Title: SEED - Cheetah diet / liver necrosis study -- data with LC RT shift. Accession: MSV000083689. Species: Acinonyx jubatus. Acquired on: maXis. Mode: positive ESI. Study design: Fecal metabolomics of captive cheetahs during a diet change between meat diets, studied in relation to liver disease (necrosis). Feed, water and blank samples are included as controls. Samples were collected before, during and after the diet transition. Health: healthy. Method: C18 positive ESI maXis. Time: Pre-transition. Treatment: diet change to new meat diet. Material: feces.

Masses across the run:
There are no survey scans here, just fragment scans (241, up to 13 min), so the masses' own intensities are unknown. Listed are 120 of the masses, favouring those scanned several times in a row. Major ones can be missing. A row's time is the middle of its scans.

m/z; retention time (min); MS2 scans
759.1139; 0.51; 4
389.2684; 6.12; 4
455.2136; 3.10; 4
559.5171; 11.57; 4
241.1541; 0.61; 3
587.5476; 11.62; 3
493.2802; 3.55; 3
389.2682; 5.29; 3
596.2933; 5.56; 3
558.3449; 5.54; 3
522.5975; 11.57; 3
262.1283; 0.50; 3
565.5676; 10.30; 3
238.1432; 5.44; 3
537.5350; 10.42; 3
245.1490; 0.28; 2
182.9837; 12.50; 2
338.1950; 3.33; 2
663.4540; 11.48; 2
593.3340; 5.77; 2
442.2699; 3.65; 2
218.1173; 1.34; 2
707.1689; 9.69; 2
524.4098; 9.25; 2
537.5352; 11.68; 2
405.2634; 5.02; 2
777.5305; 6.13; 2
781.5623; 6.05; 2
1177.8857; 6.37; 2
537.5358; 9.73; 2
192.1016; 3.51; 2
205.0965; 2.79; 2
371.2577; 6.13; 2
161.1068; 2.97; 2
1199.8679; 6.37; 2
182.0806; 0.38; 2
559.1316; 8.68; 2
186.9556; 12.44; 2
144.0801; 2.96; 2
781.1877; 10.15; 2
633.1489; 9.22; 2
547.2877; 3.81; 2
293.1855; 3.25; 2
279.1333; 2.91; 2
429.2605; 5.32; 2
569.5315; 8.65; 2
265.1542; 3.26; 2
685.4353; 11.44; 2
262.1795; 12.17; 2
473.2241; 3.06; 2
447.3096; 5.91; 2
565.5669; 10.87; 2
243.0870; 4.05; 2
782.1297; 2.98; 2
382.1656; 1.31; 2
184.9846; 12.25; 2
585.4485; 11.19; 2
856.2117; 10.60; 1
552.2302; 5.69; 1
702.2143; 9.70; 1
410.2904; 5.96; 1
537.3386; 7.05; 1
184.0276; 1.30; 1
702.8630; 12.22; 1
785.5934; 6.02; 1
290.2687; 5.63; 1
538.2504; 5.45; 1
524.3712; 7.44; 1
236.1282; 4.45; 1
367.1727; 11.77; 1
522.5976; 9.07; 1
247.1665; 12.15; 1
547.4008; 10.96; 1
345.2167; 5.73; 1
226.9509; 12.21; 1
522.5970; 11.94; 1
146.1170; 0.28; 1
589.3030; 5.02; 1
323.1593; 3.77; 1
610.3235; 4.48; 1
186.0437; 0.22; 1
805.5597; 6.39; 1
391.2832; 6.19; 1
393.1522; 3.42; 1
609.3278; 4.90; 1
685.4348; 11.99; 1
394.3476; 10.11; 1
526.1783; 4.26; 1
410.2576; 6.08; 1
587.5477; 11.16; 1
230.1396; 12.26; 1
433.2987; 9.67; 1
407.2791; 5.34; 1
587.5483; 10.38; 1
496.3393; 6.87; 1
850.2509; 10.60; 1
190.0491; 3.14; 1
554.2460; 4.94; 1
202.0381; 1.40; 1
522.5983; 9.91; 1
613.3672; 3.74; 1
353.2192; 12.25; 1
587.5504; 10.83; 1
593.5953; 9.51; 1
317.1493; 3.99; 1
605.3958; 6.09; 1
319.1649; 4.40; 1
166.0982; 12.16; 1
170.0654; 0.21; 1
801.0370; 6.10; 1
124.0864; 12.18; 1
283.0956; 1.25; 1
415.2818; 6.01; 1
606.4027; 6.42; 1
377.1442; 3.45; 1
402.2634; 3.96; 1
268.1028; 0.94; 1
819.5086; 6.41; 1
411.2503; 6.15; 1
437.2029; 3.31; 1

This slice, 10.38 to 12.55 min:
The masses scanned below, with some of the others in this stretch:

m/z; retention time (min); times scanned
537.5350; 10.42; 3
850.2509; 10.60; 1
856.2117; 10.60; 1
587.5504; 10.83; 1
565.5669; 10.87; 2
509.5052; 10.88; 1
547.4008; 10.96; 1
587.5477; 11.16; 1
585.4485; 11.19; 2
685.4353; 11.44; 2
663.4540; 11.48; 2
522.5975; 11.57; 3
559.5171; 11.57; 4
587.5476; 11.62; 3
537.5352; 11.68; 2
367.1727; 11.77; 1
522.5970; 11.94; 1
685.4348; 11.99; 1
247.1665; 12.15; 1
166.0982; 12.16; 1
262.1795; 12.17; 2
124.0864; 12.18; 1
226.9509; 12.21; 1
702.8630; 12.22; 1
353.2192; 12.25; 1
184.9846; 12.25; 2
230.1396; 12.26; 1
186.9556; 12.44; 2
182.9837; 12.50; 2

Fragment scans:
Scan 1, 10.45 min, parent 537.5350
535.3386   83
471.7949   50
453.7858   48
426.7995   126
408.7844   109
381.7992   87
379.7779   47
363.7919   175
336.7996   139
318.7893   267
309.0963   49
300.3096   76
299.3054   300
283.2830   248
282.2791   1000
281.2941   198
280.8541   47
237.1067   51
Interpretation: Tentatively N-[2-(hexadecanoylamino)ethyl]hexadecanamide, CCCCCCCCCCCCCCCC(=O)NCCNC(=O)CCCCCCCCCCCCCCC or a related isomer (C34H68N2O2, [M+H]+). Class: Fatty Acyls.
Peaks: 281.2941 C18H37N2+ | 282.2791 C18H36NO+ | 299.3054 C18H39N2O+

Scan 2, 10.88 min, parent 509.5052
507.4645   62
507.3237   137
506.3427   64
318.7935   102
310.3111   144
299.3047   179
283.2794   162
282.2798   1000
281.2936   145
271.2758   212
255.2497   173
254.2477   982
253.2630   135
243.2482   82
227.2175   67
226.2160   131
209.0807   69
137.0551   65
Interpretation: Tentative composition C32H65N2O2+. A better scan would help confirm this.

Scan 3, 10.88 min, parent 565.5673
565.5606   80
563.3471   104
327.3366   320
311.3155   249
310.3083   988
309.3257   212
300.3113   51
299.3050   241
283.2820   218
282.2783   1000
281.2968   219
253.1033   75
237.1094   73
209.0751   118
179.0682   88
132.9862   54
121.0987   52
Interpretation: Likely N-[2-(hexadecanoylamino)ethyl]octadecanamide, CCCCCCCCCCCCCCCCCC(=O)NCCNC(=O)CCCCCCCCCCCCCCC or a close isomer (C36H72N2O2, [M+H]+). Class: Fatty Acyls.
Peaks: 282.2783 C18H36NO+ | 299.3050 C18H39N2O+ | 309.3257 C20H41N2+ | 310.3083 C20H40NO+ | 327.3366 C20H43N2O+ | 565.5606 precursor

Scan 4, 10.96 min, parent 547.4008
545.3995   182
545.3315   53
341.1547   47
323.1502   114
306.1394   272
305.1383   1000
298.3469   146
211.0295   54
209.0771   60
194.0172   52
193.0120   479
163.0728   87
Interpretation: C33H55O6+; most likely C33H54O6 as [M+H]+. No structure assigned. Class: Benzene and substituted derivatives. A better scan would help confirm this.
Possible structures for C33H54O6 [M+H]+ (probability): trioctyl benzene-1,2,4-tricarboxylate, CCCCCCCCOC(=O)c1ccc(C(=O)OCCCCCCCC)c(C(=O)OCCCCCCCC)c1, p=0.17 | Tris(2-ethylhexyl)trimellitate, CCCCC(CC)COC(=O)c1ccc(C(=O)OCC(CC)CCCC)c(C(=O)OCC(CC)CCCC)c1, p=0.12 | tris(6-methylheptyl) benzene-1,2,4-tricarboxylate, CC(C)CCCCCOC(=O)c1ccc(C(=O)OCCCCCC(C)C)c(C(=O)OCCCCCC(C)C)c1, p=0.04 | none of these, p=0.67
Peaks: 193.0120 C9H5O5+ | 305.1383 C17H21O5+

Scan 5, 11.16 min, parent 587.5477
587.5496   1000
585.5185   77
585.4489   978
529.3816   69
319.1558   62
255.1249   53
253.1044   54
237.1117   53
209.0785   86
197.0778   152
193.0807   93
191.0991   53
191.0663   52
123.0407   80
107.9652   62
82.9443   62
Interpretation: The ion is C36H72N2NaO2+. Another ion of the same compound would help confirm this.

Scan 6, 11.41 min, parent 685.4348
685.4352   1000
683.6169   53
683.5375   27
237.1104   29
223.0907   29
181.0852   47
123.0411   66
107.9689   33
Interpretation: Tentative composition C42H63NaO4P+. A better scan would help confirm this.

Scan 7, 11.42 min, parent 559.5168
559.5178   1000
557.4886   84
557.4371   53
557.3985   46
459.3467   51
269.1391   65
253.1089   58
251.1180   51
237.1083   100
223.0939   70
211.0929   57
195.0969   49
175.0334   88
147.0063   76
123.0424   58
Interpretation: Tentative composition C34H68N2NaO2+. Another ion of the same compound would help confirm this.

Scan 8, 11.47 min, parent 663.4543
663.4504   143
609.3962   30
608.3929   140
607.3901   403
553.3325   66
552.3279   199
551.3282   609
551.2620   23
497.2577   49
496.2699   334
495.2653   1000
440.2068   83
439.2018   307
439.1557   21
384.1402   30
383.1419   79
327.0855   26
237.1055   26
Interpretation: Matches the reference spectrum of Tris(2,4-di-tert-butylphenyl)phosphate. Formula C42H63O4P, ion [M+H]+, structure CC(C)(C)c1ccc(OP(=O)(Oc2ccc(C(C)(C)C)cc2C(C)(C)C)Oc2ccc(C(C)(C)C)cc2C(C)(C)C)c(C(C)(C)C)c1. A positional isomer or stereoisomer could give the same spectrum. (Organic acids and derivatives / Organic phosphoric acids and derivatives).
Peaks: 439.2018 C26H32O4P+ | 495.2653 C30H40O4P+ | 551.3282 C34H48O4P+ | 607.3901 C38H56O4P+ loss of C4H8 | 663.4504 precursor

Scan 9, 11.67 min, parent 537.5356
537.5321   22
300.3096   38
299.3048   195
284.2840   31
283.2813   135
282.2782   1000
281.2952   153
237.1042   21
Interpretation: Tentatively N-[2-(hexadecanoylamino)ethyl]hexadecanamide, CCCCCCCCCCCCCCCC(=O)NCCNC(=O)CCCCCCCCCCCCCCC or a related isomer (C34H68N2O2, [M+H]+). Class: Fatty Acyls. A better scan would help confirm this.
Peaks: 281.2952 C18H37N2+ | 282.2782 C18H36NO+ | 299.3048 C18H39N2O+ | 537.5321 precursor

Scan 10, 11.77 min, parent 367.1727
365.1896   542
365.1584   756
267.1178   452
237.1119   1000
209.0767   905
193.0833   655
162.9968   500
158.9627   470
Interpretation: Tentative composition C17H28NaO7+.

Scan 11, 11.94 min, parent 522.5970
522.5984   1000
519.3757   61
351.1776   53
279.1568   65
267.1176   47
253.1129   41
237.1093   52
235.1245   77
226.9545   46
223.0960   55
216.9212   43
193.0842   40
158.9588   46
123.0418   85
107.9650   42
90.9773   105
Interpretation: Tentative composition C36H76N+.

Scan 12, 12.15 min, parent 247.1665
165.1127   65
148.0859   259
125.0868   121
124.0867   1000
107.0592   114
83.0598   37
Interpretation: Tentative composition C12H19N6+.
Peaks: 107.0592 C6H7N2+ | 124.0867 C6H10N3+ | 148.0859 C8H10N3+ loss of C4H9N3 | 165.1127 C8H13N4+ loss of C4H6N2

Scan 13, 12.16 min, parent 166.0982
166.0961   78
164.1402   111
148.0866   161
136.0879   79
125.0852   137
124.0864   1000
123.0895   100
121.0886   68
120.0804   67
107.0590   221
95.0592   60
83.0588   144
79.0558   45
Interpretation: Neutral losses: H2O to 148.0866, C2H2O to 124.0864. Low-mass fragments fit 124.0864 C6H10N3+, 120.0804 C8H10N+. Formula: undetermined. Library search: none.

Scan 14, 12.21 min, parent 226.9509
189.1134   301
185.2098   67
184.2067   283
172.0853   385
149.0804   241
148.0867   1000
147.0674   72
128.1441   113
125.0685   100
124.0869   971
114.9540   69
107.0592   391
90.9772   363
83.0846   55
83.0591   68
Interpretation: Likely salt cluster ion. A better scan would help confirm this.

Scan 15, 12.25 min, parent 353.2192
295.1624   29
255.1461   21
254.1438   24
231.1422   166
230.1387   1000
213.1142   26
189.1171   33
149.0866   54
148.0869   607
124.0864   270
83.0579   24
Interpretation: Probably not a sample metabolite as such: magnesium adduct ion, MgC13H35N3O4S+. A better scan would help confirm this.

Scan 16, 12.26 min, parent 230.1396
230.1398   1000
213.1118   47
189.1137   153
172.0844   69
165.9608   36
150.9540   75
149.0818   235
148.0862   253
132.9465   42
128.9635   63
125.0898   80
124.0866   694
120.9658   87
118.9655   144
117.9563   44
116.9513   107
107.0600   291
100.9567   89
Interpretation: Tentative composition C12H16N5+. A better scan would help confirm this.
Peaks: 107.0600 C6H7N2+ | 124.0866 C6H10N3+ | 148.0862 C8H10N3+ loss of C4H6N2 | 149.0818 C7H9N4+ loss of C5H7N | 189.1137 C10H13N4+ loss of C2H3N | 213.1118 C12H13N4+ loss of NH3 | 230.1398 precursor

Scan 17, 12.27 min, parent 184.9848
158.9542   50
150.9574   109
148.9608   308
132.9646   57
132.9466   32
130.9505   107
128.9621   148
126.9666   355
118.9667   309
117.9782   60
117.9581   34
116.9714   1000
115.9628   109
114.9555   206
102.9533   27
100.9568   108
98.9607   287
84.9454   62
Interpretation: Likely inorganic or metal-containing ion.

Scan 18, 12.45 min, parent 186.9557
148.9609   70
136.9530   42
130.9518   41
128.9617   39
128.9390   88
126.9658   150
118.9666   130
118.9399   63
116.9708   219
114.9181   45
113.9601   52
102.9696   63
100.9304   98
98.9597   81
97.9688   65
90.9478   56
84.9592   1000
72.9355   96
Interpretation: Likely inorganic or metal-containing ion.

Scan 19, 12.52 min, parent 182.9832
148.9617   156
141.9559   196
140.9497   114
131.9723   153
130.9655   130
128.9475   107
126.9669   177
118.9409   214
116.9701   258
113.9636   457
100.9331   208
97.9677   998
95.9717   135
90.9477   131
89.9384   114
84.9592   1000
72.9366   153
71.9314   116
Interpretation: Likely inorganic or metal-containing ion.

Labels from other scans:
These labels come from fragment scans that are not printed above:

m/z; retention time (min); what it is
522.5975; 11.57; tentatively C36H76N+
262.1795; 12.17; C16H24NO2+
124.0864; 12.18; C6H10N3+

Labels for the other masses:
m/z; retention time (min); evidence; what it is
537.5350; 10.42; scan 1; tentatively N-[2-(hexadecanoylamino)ethyl]hexadecanamide or an isomer, C34H68N2O2 [M+H]+, usually a lab contaminant
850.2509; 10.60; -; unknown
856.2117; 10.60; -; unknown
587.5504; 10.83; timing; probably [M+Na]+ of the molecule that gives 565.5669 (likely N-[2-(hexadecanoylamino)ethyl]octadecanamide or an isomer), usually a lab contaminant
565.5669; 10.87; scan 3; likely N-[2-(hexadecanoylamino)ethyl]octadecanamide or an isomer, C36H72N2O2 [M+H]+, usually a lab contaminant
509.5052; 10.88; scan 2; tentatively C32H65N2O2+
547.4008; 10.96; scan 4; probably C33H54O6 [M+H]+
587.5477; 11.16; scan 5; probably C36H72N2NaO2+
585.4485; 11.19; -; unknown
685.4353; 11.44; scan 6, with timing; probably [M+Na]+ of the molecule that gives 663.4540 (putatively Tris(2,4-di-tert-butylphenyl)phosphate), usually a lab contaminant
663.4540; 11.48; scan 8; putatively Tris(2,4-di-tert-butylphenyl)phosphate, C42H63O4P [M+H]+, usually a lab contaminant
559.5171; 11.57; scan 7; tentatively C34H68N2NaO2+
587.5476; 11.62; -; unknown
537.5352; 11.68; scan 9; tentatively N-[2-(hexadecanoylamino)ethyl]hexadecanamide or an isomer, C34H68N2O2 [M+H]+, usually a lab contaminant
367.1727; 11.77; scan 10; tentatively C17H28NaO7+
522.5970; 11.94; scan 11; tentatively C36H76N+
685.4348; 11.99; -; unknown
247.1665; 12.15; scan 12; tentatively C12H19N6+
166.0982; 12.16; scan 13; unknown
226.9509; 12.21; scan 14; probably a salt cluster ion
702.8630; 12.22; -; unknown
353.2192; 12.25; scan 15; probably a magnesium adduct ion
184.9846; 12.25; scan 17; probably an inorganic or metal-containing ion
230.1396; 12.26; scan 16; tentatively C12H16N5+
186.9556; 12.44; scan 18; probably an inorganic or metal-containing ion
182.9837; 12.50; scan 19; probably an inorganic or metal-containing ion

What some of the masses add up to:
- At 10.87 min, 2 masses probably come from one molecule, likely N-[2-(hexadecanoylamino)ethyl]octadecanamide or an isomer (C36H72N2O2), usually a lab contaminant: 565.5669 [M+H]+ and 587.5504 [M+Na]+.
- At 11.48 min, 2 masses probably come from one molecule, putatively Tris(2,4-di-tert-butylphenyl)phosphate (C42H63O4P), usually a lab contaminant: 663.4540 [M+H]+ and 685.4353 [M+Na]+.